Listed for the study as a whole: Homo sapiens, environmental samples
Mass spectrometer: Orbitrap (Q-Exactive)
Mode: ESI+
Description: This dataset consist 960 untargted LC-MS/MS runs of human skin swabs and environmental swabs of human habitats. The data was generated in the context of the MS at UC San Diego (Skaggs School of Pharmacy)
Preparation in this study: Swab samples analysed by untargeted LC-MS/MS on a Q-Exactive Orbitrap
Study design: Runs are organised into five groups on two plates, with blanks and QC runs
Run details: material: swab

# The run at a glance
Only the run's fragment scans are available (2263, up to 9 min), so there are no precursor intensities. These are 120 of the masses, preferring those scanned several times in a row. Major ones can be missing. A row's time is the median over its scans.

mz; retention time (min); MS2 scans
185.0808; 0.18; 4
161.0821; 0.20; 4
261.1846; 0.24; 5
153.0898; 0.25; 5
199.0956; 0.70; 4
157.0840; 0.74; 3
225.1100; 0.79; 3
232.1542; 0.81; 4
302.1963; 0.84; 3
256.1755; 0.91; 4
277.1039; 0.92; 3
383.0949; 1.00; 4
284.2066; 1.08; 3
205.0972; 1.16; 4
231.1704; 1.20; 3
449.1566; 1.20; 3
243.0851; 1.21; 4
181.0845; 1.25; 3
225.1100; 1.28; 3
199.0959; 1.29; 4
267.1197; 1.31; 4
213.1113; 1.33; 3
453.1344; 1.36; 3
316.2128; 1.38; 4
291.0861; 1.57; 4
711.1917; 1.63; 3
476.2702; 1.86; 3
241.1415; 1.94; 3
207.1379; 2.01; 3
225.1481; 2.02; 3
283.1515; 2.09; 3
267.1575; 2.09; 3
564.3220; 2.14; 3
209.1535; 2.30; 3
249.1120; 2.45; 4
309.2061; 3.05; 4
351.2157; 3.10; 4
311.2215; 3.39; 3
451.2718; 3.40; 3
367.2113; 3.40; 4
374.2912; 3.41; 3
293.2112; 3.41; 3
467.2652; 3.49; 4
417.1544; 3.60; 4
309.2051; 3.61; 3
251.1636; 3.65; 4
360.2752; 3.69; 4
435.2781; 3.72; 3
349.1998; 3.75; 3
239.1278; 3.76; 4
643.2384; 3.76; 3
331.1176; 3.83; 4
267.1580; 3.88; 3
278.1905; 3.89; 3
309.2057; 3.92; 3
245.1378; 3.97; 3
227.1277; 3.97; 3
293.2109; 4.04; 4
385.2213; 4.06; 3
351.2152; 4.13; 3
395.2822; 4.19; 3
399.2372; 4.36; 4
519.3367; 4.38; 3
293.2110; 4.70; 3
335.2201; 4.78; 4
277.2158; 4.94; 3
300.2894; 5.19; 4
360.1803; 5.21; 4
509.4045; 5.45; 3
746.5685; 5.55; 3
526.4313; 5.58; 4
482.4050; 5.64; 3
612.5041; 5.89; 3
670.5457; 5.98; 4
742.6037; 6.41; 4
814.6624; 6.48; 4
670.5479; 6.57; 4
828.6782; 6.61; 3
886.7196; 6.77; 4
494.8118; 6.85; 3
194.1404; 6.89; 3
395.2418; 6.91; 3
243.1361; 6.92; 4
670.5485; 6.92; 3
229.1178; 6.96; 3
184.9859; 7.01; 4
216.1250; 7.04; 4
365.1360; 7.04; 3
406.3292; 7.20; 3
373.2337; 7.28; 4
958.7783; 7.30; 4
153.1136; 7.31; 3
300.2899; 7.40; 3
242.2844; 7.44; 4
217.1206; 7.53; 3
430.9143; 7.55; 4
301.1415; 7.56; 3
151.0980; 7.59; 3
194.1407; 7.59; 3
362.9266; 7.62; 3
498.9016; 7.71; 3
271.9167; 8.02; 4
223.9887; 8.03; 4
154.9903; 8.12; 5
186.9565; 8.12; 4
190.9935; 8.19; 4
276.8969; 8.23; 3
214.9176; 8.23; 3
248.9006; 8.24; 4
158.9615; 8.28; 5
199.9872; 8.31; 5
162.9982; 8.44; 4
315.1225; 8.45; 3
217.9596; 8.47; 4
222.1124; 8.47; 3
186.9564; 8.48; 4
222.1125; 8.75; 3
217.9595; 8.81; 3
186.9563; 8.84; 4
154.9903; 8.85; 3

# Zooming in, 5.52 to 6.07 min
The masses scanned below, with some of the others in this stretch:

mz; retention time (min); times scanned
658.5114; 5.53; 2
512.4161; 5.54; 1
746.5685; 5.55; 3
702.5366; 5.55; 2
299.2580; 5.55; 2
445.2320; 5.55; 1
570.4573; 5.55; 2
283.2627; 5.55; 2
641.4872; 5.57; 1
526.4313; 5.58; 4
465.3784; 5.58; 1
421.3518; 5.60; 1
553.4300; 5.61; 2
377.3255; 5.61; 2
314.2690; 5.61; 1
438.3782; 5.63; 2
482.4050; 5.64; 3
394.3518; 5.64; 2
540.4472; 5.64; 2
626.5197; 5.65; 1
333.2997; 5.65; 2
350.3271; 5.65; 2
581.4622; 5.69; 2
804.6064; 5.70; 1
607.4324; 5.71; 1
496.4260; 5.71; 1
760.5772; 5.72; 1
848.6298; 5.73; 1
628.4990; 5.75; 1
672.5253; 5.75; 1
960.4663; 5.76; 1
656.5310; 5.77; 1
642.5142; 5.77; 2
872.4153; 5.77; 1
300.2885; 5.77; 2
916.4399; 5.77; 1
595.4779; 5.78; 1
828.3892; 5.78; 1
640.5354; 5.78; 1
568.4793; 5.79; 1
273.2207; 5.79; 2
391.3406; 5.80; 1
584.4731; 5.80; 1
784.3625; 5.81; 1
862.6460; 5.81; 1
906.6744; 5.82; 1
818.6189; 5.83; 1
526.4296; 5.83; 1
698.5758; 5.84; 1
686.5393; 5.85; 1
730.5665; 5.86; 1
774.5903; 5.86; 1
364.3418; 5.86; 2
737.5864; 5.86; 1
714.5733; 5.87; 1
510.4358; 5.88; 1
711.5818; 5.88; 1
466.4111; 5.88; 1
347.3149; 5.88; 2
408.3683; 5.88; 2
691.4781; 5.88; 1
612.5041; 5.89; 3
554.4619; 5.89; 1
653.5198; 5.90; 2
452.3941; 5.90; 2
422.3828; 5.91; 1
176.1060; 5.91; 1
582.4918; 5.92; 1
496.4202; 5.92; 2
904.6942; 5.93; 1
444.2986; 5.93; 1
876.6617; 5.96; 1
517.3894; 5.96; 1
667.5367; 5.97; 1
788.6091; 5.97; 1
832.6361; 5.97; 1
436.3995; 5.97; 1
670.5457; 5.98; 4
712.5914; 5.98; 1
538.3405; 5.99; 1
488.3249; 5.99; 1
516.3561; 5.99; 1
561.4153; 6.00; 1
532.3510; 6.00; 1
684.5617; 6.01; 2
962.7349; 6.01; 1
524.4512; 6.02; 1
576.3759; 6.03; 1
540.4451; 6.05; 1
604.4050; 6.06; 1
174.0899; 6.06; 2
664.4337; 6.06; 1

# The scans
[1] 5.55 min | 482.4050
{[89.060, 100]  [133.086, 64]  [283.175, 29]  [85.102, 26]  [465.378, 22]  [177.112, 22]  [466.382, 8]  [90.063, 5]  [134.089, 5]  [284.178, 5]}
Ion C25H56NO7+, likely [M+NH4]+ of C25H52O7; structure open. Estimated probability 0.99.
Fragment ions:
85.102 C6H13+
283.175 C12H27O7+
465.378 C25H53O7+

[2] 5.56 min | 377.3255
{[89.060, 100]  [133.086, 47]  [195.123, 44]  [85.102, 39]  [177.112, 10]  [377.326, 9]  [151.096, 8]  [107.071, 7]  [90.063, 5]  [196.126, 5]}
Composition C21H45O5+; not identified further. Estimated probability 1.00.
Fragment ions:
85.102 C6H13+
107.071 C4H11O3+
151.096 C6H15O4+
195.123 C8H19O5+
377.326 precursor

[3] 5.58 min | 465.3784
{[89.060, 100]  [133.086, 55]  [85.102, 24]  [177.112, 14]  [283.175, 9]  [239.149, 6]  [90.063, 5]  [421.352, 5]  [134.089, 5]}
Comes out with scan 1, and together they fit one molecule, C25H52O7, as [M+NH4]+ there and [M+H]+ here. So this ion is probably C25H53O7+.
Fragment ions:
85.102 C6H13+
239.149 C10H23O6+
283.175 C12H27O7+
421.352 C23H49O6+

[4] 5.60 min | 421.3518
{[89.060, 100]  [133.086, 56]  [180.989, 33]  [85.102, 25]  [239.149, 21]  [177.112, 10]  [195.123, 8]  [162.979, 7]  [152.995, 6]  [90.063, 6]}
Ion C23H49O6+, likely [M+H]+ of C23H48O6; structure open. Estimated probability 0.99.
Fragment ions:
85.102 C6H13+
195.123 C8H19O5+
239.149 C10H23O6+

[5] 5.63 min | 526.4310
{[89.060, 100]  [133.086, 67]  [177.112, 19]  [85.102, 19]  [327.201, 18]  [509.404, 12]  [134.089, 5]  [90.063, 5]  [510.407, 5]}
Ion C27H60NO8+, likely [M+NH4]+ of C27H56O8; structure open. Estimated probability 0.96. Class: Organooxygen compounds.
Chance of each structure for C27H56O8 [M+NH4]+:
CCCCCCCCCCCCCOCCOCCOCCOCCOCCOCCOCCO, p=19%
CCCCCCCCCCCC(C)OCCOCCOCCOCCOCCOCCOCCO (in silico), p=10%
none of these, p=71%
Fragment ions:
85.102 C6H13+
327.201 C14H31O8+
509.404 C27H57O8+

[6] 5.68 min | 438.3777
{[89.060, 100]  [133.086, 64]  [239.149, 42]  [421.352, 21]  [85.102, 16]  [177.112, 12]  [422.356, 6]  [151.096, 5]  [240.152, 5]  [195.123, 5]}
Comes out with scan 4, and the two masses fit one molecule, C23H48O6, as [M+H]+ there and [M+NH4]+ here. So this ion is probably C23H52NO6+.
Fragment ions:
85.102 C6H13+
151.096 C6H15O4+
195.123 C8H19O5+
239.149 C10H23O6+
421.352 C23H49O6+

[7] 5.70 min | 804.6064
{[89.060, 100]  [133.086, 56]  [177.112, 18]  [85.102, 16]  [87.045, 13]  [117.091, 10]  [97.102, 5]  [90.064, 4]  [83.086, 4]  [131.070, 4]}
Ion C40H86NO14+, likely [M+NH4]+ of C40H82O14; structure open. Estimated probability 0.93.
Chance of each structure for C40H82O14 [M+NH4]+:
CCCCCCCCCCCCCCOCCOCCOCCOCCOCCOCCOCCOCCOCCOCCOCCOCCOCCO, p=49%
none of these, p=51%
Fragment ions:
83.086 C6H11+
85.102 C6H13+
87.045 C4H7O2+
89.060 C4H9O2+
97.102 C7H13+
117.091 C6H13O2+
131.070 C6H11O3+
133.086 C6H13O3+
177.112 C8H17O4+

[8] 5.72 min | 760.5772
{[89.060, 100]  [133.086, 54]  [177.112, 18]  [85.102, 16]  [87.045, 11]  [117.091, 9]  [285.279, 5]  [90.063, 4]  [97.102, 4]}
Ion C38H82NO13+, likely [M+NH4]+ of C38H78O13; structure open. Estimated probability 0.97.
Fragment ions:
85.102 C6H13+
87.045 C4H7O2+
89.060 C4H9O2+
97.102 C7H13+
117.091 C6H13O2+
133.086 C6H13O3+
177.112 C8H17O4+
285.279 C18H37O2+

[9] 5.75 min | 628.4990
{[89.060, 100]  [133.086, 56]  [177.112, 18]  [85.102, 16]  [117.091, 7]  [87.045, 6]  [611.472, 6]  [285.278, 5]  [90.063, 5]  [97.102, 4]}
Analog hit: Polidocanol | CCCCCCCCCCCCOCCOCCOCCOCCOCCOCCOCCOCCOCCO | [M+NH4]+ | delta +28.0313 | +C2H4. 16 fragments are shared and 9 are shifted. So [M+NH4]+ of C32H66O10. Suggests C2H4 more (chain two carbons longer, or two methyls). Treat the relationship as a lead only.
Fragment ions:
85.102 C6H13+
87.045 C4H7O2+
89.060 C4H9O2+
97.102 C7H13+
117.091 C6H13O2+
133.086 C6H13O3+
177.112 C8H17O4+
285.278 C18H37O2+
611.472 C32H67O10+

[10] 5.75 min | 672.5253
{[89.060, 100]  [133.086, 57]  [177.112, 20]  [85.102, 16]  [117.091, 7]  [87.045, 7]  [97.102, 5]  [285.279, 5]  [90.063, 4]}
Ion C34H74NO11+, likely [M+NH4]+ of C34H70O11; structure open. Estimated probability 0.98.
Chance of each structure for C34H70O11 [M+NH4]+:
CCCCCCCCCCCCCCOCCOCCOCCOCCOCCOCCOCCOCCOCCOCCO, p=50%
none of these, p=50%
Fragment ions:
85.102 C6H13+
87.045 C4H7O2+
89.060 C4H9O2+
97.102 C7H13+
117.091 C6H13O2+
133.086 C6H13O3+
177.112 C8H17O4+
285.279 C18H37O2+

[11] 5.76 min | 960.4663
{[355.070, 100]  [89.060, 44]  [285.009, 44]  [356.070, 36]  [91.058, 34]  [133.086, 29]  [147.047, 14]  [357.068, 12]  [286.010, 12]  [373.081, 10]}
Fragments with one fitting formula: 133.086 C6H13O3+, 89.060 C4H9O2+.

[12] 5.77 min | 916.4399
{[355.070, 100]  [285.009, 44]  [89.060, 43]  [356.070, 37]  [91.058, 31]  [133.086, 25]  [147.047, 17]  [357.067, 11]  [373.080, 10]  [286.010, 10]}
Fragments with one fitting formula: 89.060 C4H9O2+.

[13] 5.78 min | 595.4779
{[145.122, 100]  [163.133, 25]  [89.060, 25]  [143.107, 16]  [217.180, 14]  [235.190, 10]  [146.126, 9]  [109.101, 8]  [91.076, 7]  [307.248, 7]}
Ion C32H67O9+, likely [M+H]+ of C32H66O9; structure open. Estimated probability 0.77.
Fragment ions:
91.076 C4H11O2+
109.101 C8H13+
143.107 C8H15O2+
145.122 C8H17O2+
163.133 C8H19O3+
217.180 C12H25O3+
235.190 C12H27O4+
307.248 C16H35O5+

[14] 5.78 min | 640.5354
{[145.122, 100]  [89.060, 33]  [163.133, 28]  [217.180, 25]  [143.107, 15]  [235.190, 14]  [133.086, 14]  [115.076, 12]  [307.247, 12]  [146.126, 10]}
Best ion formula, uncertain: C34H74NO9+. Estimated probability 0.50.
Fragment ions:
115.076 C6H11O2+
143.107 C8H15O2+
145.122 C8H17O2+
163.133 C8H19O3+
217.180 C12H25O3+
235.190 C12H27O4+
307.247 C16H35O5+

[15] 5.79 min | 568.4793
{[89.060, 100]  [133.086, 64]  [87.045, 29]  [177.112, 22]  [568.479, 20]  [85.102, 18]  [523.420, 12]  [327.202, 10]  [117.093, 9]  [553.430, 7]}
Tentatively CCCCCCCCCCCCCCCCOCCOCCOCCOCCOCCOCCOCCO or a related isomer (C30H62O8, [M+NH4]+). Estimated probability 0.67.
Fragment ions:
85.102 C6H13+
87.045 C4H7O2+
327.202 C14H31O8+
523.420 C28H59O8+
568.479 precursor

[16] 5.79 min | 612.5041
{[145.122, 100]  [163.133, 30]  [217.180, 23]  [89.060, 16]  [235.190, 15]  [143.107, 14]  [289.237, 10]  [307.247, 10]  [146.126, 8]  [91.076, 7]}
Ion C32H70NO9+, likely [M+NH4]+ of C32H66O9; structure open. Estimated probability 0.78.
Chance of each structure for C32H66O9 [M+NH4]+:
CCC(O)COC(CC)COC(CC)COC(CC)COC(CC)COC(CC)COC(CC)COC(CC)CO, p=10%
OCCCCOCCCCOCCCCOCCCCOCCCCOCCCCOCCCCOCCCCO, p=7%
none of these, p=83%
Fragment ions:
91.076 C4H11O2+
143.107 C8H15O2+
145.122 C8H17O2+
163.133 C8H19O3+
217.180 C12H25O3+
235.190 C12H27O4+
289.237 C16H33O4+
307.247 C16H35O5+

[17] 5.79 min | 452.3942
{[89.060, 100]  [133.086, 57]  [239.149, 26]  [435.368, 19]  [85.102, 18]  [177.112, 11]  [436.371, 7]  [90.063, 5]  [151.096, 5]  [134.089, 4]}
Tentatively CCCCCCCCCCCCCCOCCOCCOCCOCCOCCO or a related isomer (C24H50O6, [M+NH4]+). Estimated probability 0.55. Class: Organooxygen compounds.
Fragment ions:
85.102 C6H13+
151.096 C6H15O4+
239.149 C10H23O6+
435.368 C24H51O6+

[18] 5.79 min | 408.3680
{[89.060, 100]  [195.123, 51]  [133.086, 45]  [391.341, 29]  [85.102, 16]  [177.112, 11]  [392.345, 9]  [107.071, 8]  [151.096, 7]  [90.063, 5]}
Tentatively 2-[2-[2-(2-tetradecoxyethoxy)ethoxy]ethoxy]ethanol, CCCCCCCCCCCCCCOCCOCCOCCOCCO or a related isomer (C22H46O5, [M+NH4]+). Estimated probability 0.69.
Fragment ions:
85.102 C6H13+
107.071 C4H11O3+
151.096 C6H15O4+
195.123 C8H19O5+
391.341 C22H47O5+

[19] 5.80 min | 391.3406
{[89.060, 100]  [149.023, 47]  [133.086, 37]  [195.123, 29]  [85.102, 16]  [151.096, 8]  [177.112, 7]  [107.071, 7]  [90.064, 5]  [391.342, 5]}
Likely 2-[2-[2-(2-tetradecoxyethoxy)ethoxy]ethoxy]ethanol, CCCCCCCCCCCCCCOCCOCCOCCOCCO or a close isomer (C22H46O5, [M+H]+). Estimated probability 0.70.
Fragment ions:
85.102 C6H13+
107.071 C4H11O3+
151.096 C6H15O4+
195.123 C8H19O5+
391.342 precursor

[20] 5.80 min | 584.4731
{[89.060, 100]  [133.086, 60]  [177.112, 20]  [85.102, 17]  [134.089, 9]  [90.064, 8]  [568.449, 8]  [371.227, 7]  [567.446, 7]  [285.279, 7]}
Tentatively CCCCCCCCCCCCCCOCCOCCOCCOCCOCCOCCOCCOCCO or a related isomer (C30H62O9, [M+NH4]+). Estimated probability 0.64.
Fragment ions:
85.102 C6H13+
89.060 C4H9O2+
133.086 C6H13O3+
177.112 C8H17O4+
285.279 C18H37O2+
371.227 C16H35O9+
567.446 C30H63O9+

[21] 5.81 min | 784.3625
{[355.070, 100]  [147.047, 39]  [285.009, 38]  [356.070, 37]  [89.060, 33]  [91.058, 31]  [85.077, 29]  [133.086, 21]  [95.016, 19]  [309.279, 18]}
Fragments with one fitting formula: 133.086 C6H13O3+, 89.060 C4H9O2+, 85.077 C4H9N2+.

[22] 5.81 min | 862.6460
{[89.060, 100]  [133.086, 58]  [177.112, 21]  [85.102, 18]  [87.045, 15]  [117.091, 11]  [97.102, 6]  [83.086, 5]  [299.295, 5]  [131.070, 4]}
Ion C43H92NO15+, likely [M+NH4]+ of C43H88O15; structure open. Estimated probability 0.96. Class: Organooxygen compounds.
Fragment ions:
83.086 C6H11+
85.102 C6H13+
87.045 C4H7O2+
89.060 C4H9O2+
97.102 C7H13+
117.091 C6H13O2+
131.070 C6H11O3+
133.086 C6H13O3+
177.112 C8H17O4+
299.295 C19H39O2+

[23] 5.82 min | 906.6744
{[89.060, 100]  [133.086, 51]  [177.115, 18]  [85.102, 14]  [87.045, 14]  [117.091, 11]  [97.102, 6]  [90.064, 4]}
Ion C45H96NO16+, likely [M+NH4]+ of C45H92O16; structure open. Estimated probability 0.93.
Chance of each structure for C45H92O16 [M+NH4]+:
CCCCCCCCCCCCCCCOCCOCCOCCOCCOCCOCCOCCOCCOCCOCCOCCOCCOCCOCCOCCO, p=22%
none of these, p=78%
Fragment ions:
85.102 C6H13+
87.045 C4H7O2+
89.060 C4H9O2+
97.102 C7H13+
117.091 C6H13O2+
133.086 C6H13O3+
177.115 C11H15NO+•

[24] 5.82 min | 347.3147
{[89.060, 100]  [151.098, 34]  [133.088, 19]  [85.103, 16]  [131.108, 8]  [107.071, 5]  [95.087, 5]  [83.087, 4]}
Ion C20H43O4+, likely [M+H]+ of C20H42O4; structure open. This scan alone may not settle the call. Estimated probability 0.92.
Chance of each structure for C20H42O4 [M+H]+:
2-[2-(2-tetradecoxyethoxy)ethoxy]ethanol, CCCCCCCCCCCCCCOCCOCCOCCO, p=14%
CCCCCCCCCCCCOCCOCC(C)OCC(C)O (in silico), p=5%
none of these, p=81%
Fragment ions:
107.071 C4H11O3+

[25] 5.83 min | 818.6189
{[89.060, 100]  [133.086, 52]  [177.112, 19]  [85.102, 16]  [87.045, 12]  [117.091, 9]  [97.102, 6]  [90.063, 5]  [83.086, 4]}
Tentatively CCCCCCCCCCCCCCCOCCOCCOCCOCCOCCOCCOCCOCCOCCOCCOCCOCCOCCO or a related isomer (C41H84O14, [M+NH4]+). Estimated probability 0.50.
Fragment ions:
83.086 C6H11+
85.102 C6H13+
87.045 C4H7O2+
89.060 C4H9O2+
97.102 C7H13+
117.091 C6H13O2+
133.086 C6H13O3+
177.112 C8H17O4+

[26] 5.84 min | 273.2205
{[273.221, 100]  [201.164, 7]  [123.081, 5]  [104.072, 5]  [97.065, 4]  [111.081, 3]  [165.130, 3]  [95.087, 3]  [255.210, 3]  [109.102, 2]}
Ion C19H29O+, likely [M+H]+ of C19H28O; structure open.

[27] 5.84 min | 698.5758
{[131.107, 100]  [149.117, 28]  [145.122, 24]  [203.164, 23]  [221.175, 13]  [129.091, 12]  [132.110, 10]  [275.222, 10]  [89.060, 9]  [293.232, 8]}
Fragments with one fitting formula: 149.117 C7H17O3+, 131.107 C7H15O2+, 129.091 C7H13O2+, 89.060 C4H9O2+. Formula candidates: C41H80NO5S+ 0.32.

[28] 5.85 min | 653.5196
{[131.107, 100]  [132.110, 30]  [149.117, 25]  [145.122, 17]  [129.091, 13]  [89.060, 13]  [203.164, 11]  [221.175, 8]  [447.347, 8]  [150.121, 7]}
Fragments with one fitting formula: 149.117 C7H17O3+, 131.107 C7H15O2+, 129.091 C7H13O2+, 89.060 C4H9O2+. Formula candidates: C35H73O10+ 0.18.

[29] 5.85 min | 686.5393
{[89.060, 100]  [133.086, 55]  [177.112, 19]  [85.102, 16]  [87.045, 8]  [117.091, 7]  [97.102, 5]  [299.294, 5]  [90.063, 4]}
Tentatively CCCCCCCCCCCCCCCOCCOCCOCCOCCOCCOCCOCCOCCOCCOCCO or a related isomer (C35H72O11, [M+NH4]+). Estimated probability 0.63.
Fragment ions:
85.102 C6H13+
87.045 C4H7O2+
89.060 C4H9O2+
97.102 C7H13+
117.091 C6H13O2+
133.086 C6H13O3+
177.112 C8H17O4+
299.294 C19H39O2+

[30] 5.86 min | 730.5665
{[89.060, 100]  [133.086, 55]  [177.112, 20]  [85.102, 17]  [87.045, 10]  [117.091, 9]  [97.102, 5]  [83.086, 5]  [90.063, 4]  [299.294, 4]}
Tentatively CCCCCCCCCCCCCCCOCCOCCOCCOCCOCCOCCOCCOCCOCCOCCOCCO or a related isomer (C37H76O12, [M+NH4]+). Estimated probability 0.52.
Chance of each structure for C37H76O12 [M+NH4]+:
CCCCCCCCCCCCCCCOCCOCCOCCOCCOCCOCCOCCOCCOCCOCCOCCO, p=41%
none of these, p=59%
Fragment ions:
83.086 C6H11+
85.102 C6H13+
87.045 C4H7O2+
89.060 C4H9O2+
97.102 C7H13+
117.091 C6H13O2+
133.086 C6H13O3+
177.112 C8H17O4+
299.294 C19H39O2+

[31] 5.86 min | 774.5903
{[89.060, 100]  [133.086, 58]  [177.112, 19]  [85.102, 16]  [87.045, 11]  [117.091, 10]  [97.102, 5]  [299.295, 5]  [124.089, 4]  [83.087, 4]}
Ion C39H84NO13+, likely [M+NH4]+ of C39H80O13; structure open. Estimated probability 0.99.
Chance of each structure for C39H80O13 [M+NH4]+:
CCCCCCCCCCCCCCCOCCOCCOCCOCCOCCOCCOCCOCCOCCOCCOCCOCCO, p=49%
none of these, p=51%
Fragment ions:
85.102 C6H13+
87.045 C4H7O2+
89.060 C4H9O2+
97.102 C7H13+
117.091 C6H13O2+
133.086 C6H13O3+
177.112 C8H17O4+
299.295 C19H39O2+

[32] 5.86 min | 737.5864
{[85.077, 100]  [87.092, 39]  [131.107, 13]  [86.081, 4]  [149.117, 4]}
Fragments with one fitting formula: 87.092 C4H11N2+, 85.077 C4H9N2+. Formula candidates: C39H81N2O10+ 0.08.

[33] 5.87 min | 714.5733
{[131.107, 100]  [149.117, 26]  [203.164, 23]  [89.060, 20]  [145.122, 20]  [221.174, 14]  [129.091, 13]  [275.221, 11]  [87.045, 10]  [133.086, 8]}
Ion C37H80NO11+, likely [M+NH4]+ of C37H76O11; structure open. This scan alone may not settle the call. Estimated probability 0.86.
Chance of each structure for C37H76O11 [M+NH4]+:
CCCCCCCCCCCCCCCCCOCCOCCOCCOCCOCCOCCOCCOCCOCCOCCO, p=31%
CCCCCCCCCCCCCCCOCCOCCOCCOCCOCCOCCOCCOCCOCCOCCOCC, p=6%
none of these, p=63%
Fragment ions:
87.045 C4H7O2+
129.091 C7H13O2+
131.107 C7H15O2+
145.122 C8H17O2+
149.117 C7H17O3+
203.164 C11H23O3+
221.174 C11H25O4+
275.221 C15H31O4+

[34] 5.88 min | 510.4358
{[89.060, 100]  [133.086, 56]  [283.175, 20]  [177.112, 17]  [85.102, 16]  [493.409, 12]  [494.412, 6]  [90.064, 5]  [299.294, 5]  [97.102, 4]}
Tentatively CCCCCCCCCCCCCCCOCCOCCOCCOCCOCCOCCO or a related isomer (C27H56O7, [M+NH4]+). Estimated probability 0.51.
Fragment ions:
85.102 C6H13+
97.102 C7H13+
283.175 C12H27O7+
493.409 C27H57O7+

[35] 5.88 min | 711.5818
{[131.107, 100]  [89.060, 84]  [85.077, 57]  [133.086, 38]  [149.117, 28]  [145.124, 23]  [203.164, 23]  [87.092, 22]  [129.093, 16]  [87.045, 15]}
Fragments with one fitting formula: 149.117 C7H17O3+, 133.086 C6H13O3+, 131.107 C7H15O2+, 89.060 C4H9O2+, 87.092 C4H11N2+, 85.077 C4H9N2+.

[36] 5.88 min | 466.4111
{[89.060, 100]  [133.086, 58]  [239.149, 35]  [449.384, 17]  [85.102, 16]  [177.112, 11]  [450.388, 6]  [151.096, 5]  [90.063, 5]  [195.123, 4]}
Tentatively CCCCCCCCCCCCCCCOCCOCCOCCOCCOCCO or a related isomer (C25H52O6, [M+NH4]+). Estimated probability 0.54.
Fragment ions:
85.102 C6H13+
151.096 C6H15O4+
195.123 C8H19O5+
239.149 C10H23O6+
449.384 C25H53O6+

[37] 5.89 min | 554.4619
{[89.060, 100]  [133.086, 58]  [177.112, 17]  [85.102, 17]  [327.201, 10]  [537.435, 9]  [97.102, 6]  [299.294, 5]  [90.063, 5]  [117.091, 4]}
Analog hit: Polidocanol | CCCCCCCCCCCCOCCOCCOCCOCCOCCOCCOCCOCCOCCO | [M+NH4]+ | delta -46.0055 | -CH2O2. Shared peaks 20, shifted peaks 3. So [M+NH4]+ of C29H60O8. Treat the relationship as a lead only.
Fragment ions:
85.102 C6H13+
97.102 C7H13+
117.091 C6H13O2+
327.201 C14H31O8+
537.435 C29H61O8+

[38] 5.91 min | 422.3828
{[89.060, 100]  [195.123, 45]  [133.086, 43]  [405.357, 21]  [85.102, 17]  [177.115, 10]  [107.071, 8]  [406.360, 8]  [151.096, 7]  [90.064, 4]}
Tentatively 2-[2-[2-(2-pentadecoxyethoxy)ethoxy]ethoxy]ethanol, CCCCCCCCCCCCCCCOCCOCCOCCOCCO or a related isomer (C23H48O5, [M+NH4]+). Estimated probability 0.53.
Fragment ions:
85.102 C6H13+
107.071 C4H11O3+
151.096 C6H15O4+
195.123 C8H19O5+
405.357 C23H49O5+

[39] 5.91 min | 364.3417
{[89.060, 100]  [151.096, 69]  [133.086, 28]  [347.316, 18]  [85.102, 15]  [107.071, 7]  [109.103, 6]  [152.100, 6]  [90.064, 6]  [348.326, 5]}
Comes out with scan 24, and together they fit one molecule, C20H42O4, as [M+H]+ there and [M+NH4]+ here. Tentatively 2-[2-(2-tetradecoxyethoxy)ethoxy]ethanol, CCCCCCCCCCCCCCOCCOCCOCCO or a related isomer (C20H42O4, [M+NH4]+). Estimated probability 0.61. Class: Organooxygen compounds.
Fragment ions:
85.102 C6H13+
107.071 C4H11O3+
151.096 C6H15O4+
347.316 C20H43O4+

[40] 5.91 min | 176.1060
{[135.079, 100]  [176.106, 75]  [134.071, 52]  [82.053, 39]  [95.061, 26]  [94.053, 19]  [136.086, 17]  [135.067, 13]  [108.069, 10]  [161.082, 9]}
Best ion formula, uncertain: C11H14NO+. This spectrum alone may not be enough to confirm it.

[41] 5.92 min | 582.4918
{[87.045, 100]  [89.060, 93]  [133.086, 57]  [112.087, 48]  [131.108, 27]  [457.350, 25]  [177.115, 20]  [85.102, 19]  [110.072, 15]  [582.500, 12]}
Best ion formula, uncertain: C31H68NO8+. This scan alone may not settle the call. Estimated probability 0.62.
Fragment ions:
85.102 C6H13+
87.045 C4H7O2+
582.500 precursor

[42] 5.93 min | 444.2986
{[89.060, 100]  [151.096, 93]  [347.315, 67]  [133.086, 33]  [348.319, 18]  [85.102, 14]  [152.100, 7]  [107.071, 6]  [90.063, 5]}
Likely 2-[2-(2-tetradecoxyethoxy)ethoxy]ethyl hydrogen sulfate, CCCCCCCCCCCCCCOCCOCCOCCOS(=O)(=O)O or a close isomer (C20H42O7S, [M+NH4]+). Estimated probability 0.72.
Fragment ions:
85.102 C6H13+
89.060 C4H9O2+
107.071 C4H11O3+
133.086 C6H13O3+
151.096 C6H15O4+
347.315 C20H43O4+

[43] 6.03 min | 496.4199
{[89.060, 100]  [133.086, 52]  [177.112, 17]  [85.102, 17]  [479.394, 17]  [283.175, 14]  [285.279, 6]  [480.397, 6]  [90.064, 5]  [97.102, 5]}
Tentatively 3,6,9,12,15,18-Hexaoxadotriacontan-1-ol, CCCCCCCCCCCCCCOCCOCCOCCOCCOCCOCCO or a related isomer (C26H54O7, [M+NH4]+). Estimated probability 0.59.
Fragment ions:
85.102 C6H13+
97.102 C7H13+
283.175 C12H27O7+
479.394 C26H55O7+

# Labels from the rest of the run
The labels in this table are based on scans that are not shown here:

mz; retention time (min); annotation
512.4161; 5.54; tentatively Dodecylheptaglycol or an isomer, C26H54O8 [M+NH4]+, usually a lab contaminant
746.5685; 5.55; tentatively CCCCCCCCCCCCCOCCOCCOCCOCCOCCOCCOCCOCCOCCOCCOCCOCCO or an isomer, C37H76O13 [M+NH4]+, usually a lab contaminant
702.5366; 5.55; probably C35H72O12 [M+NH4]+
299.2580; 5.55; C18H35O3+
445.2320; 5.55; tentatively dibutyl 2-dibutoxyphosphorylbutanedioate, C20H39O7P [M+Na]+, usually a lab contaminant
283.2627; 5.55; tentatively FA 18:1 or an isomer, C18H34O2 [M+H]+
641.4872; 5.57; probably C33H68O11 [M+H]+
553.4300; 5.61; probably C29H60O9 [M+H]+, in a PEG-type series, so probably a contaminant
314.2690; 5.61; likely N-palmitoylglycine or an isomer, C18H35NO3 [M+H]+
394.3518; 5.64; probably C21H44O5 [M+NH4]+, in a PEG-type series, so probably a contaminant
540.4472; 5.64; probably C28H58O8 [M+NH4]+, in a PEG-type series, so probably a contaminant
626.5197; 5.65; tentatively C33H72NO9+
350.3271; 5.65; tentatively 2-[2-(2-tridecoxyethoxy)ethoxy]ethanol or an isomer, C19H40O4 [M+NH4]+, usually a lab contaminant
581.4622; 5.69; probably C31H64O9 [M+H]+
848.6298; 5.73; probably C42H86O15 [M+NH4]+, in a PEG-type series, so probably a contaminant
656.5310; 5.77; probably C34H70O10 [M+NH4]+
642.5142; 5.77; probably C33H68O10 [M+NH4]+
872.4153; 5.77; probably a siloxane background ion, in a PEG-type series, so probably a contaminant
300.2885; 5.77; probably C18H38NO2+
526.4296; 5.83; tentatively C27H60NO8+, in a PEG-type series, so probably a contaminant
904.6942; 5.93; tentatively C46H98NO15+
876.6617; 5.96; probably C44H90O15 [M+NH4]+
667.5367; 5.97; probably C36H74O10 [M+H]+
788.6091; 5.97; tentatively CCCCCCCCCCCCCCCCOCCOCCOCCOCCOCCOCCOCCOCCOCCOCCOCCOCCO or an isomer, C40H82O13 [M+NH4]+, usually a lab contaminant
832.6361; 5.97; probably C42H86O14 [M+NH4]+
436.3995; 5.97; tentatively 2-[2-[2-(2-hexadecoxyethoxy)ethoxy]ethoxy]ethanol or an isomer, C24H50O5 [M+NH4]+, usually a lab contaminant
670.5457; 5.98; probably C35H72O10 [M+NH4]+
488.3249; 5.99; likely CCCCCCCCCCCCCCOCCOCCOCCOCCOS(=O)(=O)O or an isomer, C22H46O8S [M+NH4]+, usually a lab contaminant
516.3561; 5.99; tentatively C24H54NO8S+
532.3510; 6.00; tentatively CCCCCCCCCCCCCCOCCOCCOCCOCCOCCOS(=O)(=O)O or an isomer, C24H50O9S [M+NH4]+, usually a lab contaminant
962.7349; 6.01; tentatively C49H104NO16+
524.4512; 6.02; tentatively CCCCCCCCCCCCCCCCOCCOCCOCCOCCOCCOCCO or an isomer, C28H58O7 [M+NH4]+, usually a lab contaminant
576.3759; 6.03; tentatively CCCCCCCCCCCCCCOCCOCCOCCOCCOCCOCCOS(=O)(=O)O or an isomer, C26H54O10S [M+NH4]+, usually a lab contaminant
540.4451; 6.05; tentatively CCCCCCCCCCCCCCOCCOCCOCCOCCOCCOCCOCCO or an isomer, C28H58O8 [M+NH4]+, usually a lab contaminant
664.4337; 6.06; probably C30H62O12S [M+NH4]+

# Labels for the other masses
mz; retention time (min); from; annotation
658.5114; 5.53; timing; probably [M+NH4]+ of the molecule that gives 641.4872 (C33H68O11)
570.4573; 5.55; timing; probably [M+NH4]+ of the molecule that gives 553.4300 (C29H60O9), in a PEG-type series, so probably a contaminant
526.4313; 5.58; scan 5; probably C27H56O8 [M+NH4]+, in a PEG-type series, so probably a contaminant
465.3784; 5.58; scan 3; probably C25H52O7 [M+H]+, in a PEG-type series, so probably a contaminant
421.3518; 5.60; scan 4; probably C23H48O6 [M+H]+, in a PEG-type series, so probably a contaminant
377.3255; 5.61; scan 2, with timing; probably [M+H]+ of the molecule that gives 394.3518 (C21H44O5), in a PEG-type series, so probably a contaminant
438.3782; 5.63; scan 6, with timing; probably [M+NH4]+ of the molecule that gives 421.3518 (C23H48O6), in a PEG-type series, so probably a contaminant
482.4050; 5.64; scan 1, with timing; probably [M+NH4]+ of the molecule that gives 465.3784 (C25H52O7), in a PEG-type series, so probably a contaminant
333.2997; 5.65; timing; probably [M+H]+ of the molecule that gives 350.3271 (tentatively 2-[2-(2-tridecoxyethoxy)ethoxy]ethanol or an isomer), usually a lab contaminant
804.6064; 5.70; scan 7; probably C40H82O14 [M+NH4]+, in a PEG-type series, so probably a contaminant
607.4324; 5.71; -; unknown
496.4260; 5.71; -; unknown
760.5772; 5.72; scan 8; probably C38H78O13 [M+NH4]+, in a PEG-type series, so probably a contaminant
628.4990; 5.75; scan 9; probably C32H66O10 [M+NH4]+, in a PEG-type series, so probably a contaminant
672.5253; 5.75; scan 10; probably C34H70O11 [M+NH4]+, in a PEG-type series, so probably a contaminant
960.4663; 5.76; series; probably a PEG-type polymer or detergent, in a series 44.026 Da apart in neutral mass
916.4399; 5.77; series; probably a PEG-type polymer or detergent, in a series 44.026 Da apart in neutral mass
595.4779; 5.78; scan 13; probably C32H66O9 [M+H]+
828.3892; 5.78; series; probably a PEG-type polymer or detergent, in a series 44.026 Da apart in neutral mass
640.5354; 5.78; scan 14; tentatively C34H74NO9+
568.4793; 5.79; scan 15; tentatively CCCCCCCCCCCCCCCCOCCOCCOCCOCCOCCOCCOCCO or an isomer, C30H62O8 [M+NH4]+, usually a lab contaminant
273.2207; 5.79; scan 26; probably C19H28O [M+H]+
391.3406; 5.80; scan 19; likely 2-[2-[2-(2-tetradecoxyethoxy)ethoxy]ethoxy]ethanol or an isomer, C22H46O5 [M+H]+, usually a lab contaminant
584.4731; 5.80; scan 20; tentatively CCCCCCCCCCCCCCOCCOCCOCCOCCOCCOCCOCCOCCO or an isomer, C30H62O9 [M+NH4]+, usually a lab contaminant
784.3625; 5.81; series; probably a PEG-type polymer or detergent, in a series 44.026 Da apart in neutral mass
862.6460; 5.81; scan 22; probably C43H88O15 [M+NH4]+
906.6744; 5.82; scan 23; probably C45H92O16 [M+NH4]+
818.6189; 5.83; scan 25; tentatively CCCCCCCCCCCCCCCOCCOCCOCCOCCOCCOCCOCCOCCOCCOCCOCCOCCOCCO or an isomer, C41H84O14 [M+NH4]+, usually a lab contaminant
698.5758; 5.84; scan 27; unknown
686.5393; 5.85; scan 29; tentatively CCCCCCCCCCCCCCCOCCOCCOCCOCCOCCOCCOCCOCCOCCOCCO or an isomer, C35H72O11 [M+NH4]+, usually a lab contaminant
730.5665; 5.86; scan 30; tentatively CCCCCCCCCCCCCCCOCCOCCOCCOCCOCCOCCOCCOCCOCCOCCOCCO or an isomer, C37H76O12 [M+NH4]+, usually a lab contaminant
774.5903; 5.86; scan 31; probably C39H80O13 [M+NH4]+
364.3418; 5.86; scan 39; tentatively 2-[2-(2-tetradecoxyethoxy)ethoxy]ethanol or an isomer, C20H42O4 [M+NH4]+, usually a lab contaminant
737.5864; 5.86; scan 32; unknown
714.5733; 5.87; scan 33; probably C37H76O11 [M+NH4]+
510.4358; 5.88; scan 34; tentatively CCCCCCCCCCCCCCCOCCOCCOCCOCCOCCOCCO or an isomer, C27H56O7 [M+NH4]+, usually a lab contaminant
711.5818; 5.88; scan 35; unknown
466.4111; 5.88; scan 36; tentatively CCCCCCCCCCCCCCCOCCOCCOCCOCCOCCO or an isomer, C25H52O6 [M+NH4]+, usually a lab contaminant
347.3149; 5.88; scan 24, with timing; probably [M+H]+ of the molecule that gives 364.3418 (tentatively 2-[2-(2-tetradecoxyethoxy)ethoxy]ethanol or an isomer), usually a lab contaminant
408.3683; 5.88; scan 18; tentatively 2-[2-[2-(2-tetradecoxyethoxy)ethoxy]ethoxy]ethanol or an isomer, C22H46O5 [M+NH4]+, usually a lab contaminant
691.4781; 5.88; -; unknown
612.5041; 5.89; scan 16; probably C32H66O9 [M+NH4]+
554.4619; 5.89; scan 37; probably C29H60O8 [M+NH4]+
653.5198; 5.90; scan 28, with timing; probably [M+H]+ of the molecule that gives 670.5457 (C35H72O10)
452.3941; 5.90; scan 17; tentatively CCCCCCCCCCCCCCOCCOCCOCCOCCOCCO or an isomer, C24H50O6 [M+NH4]+, usually a lab contaminant
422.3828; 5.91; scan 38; tentatively 2-[2-[2-(2-pentadecoxyethoxy)ethoxy]ethoxy]ethanol or an isomer, C23H48O5 [M+NH4]+, usually a lab contaminant
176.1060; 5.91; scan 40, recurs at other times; tentatively C11H14NO+ (perhaps background, or a peak's tail)
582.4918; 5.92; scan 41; tentatively C31H68NO8+
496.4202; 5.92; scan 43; tentatively 3,6,9,12,15,18-Hexaoxadotriacontan-1-ol or an isomer, C26H54O7 [M+NH4]+, usually a lab contaminant
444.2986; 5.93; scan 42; likely 2-[2-(2-tetradecoxyethoxy)ethoxy]ethyl hydrogen sulfate or an isomer, C20H42O7S [M+NH4]+, usually a lab contaminant
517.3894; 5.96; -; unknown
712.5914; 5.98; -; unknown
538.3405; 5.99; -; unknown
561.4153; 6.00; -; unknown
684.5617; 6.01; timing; probably [M+NH4]+ of the molecule that gives 667.5367 (C36H74O10)
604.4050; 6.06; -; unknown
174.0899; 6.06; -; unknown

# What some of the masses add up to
- At 5.57 min, 2 masses probably come from one molecule, C33H68O11: 641.4872 [M+H]+ and 658.5114 [M+NH4]+.
- At 5.58 min, 2 masses probably come from one molecule, C25H52O7, in a PEG-type series, so probably a contaminant: 465.3784 [M+H]+ and 482.4050 [M+NH4]+.
- At 5.60 min, 2 masses probably come from one molecule, C23H48O6, in a PEG-type series, so probably a contaminant: 421.3518 [M+H]+ and 438.3782 [M+NH4]+.
- At 5.61 min, 2 masses probably come from one molecule, C29H60O9, in a PEG-type series, so probably a contaminant: 553.4300 [M+H]+ and 570.4573 [M+NH4]+.
- At 5.64 min, 2 masses probably come from one molecule, C21H44O5, in a PEG-type series, so probably a contaminant: 394.3518 [M+NH4]+ and 377.3255 [M+H]+.
- At 5.65 min, 2 masses probably come from one molecule, tentatively 2-[2-(2-tridecoxyethoxy)ethoxy]ethanol or an isomer (C19H40O4), usually a lab contaminant: 350.3271 [M+NH4]+ and 333.2997 [M+H]+.
- At 5.86 min, 2 masses probably come from one molecule, tentatively 2-[2-(2-tetradecoxyethoxy)ethoxy]ethanol or an isomer (C20H42O4), usually a lab contaminant: 364.3418 [M+NH4]+ and 347.3149 [M+H]+.
- At 5.97 min, 2 masses probably come from one molecule, C36H74O10: 667.5367 [M+H]+ and 684.5617 [M+NH4]+.
- At 5.98 min, 2 masses probably come from one molecule, C35H72O10: 670.5457 [M+NH4]+ and 653.5198 [M+H]+.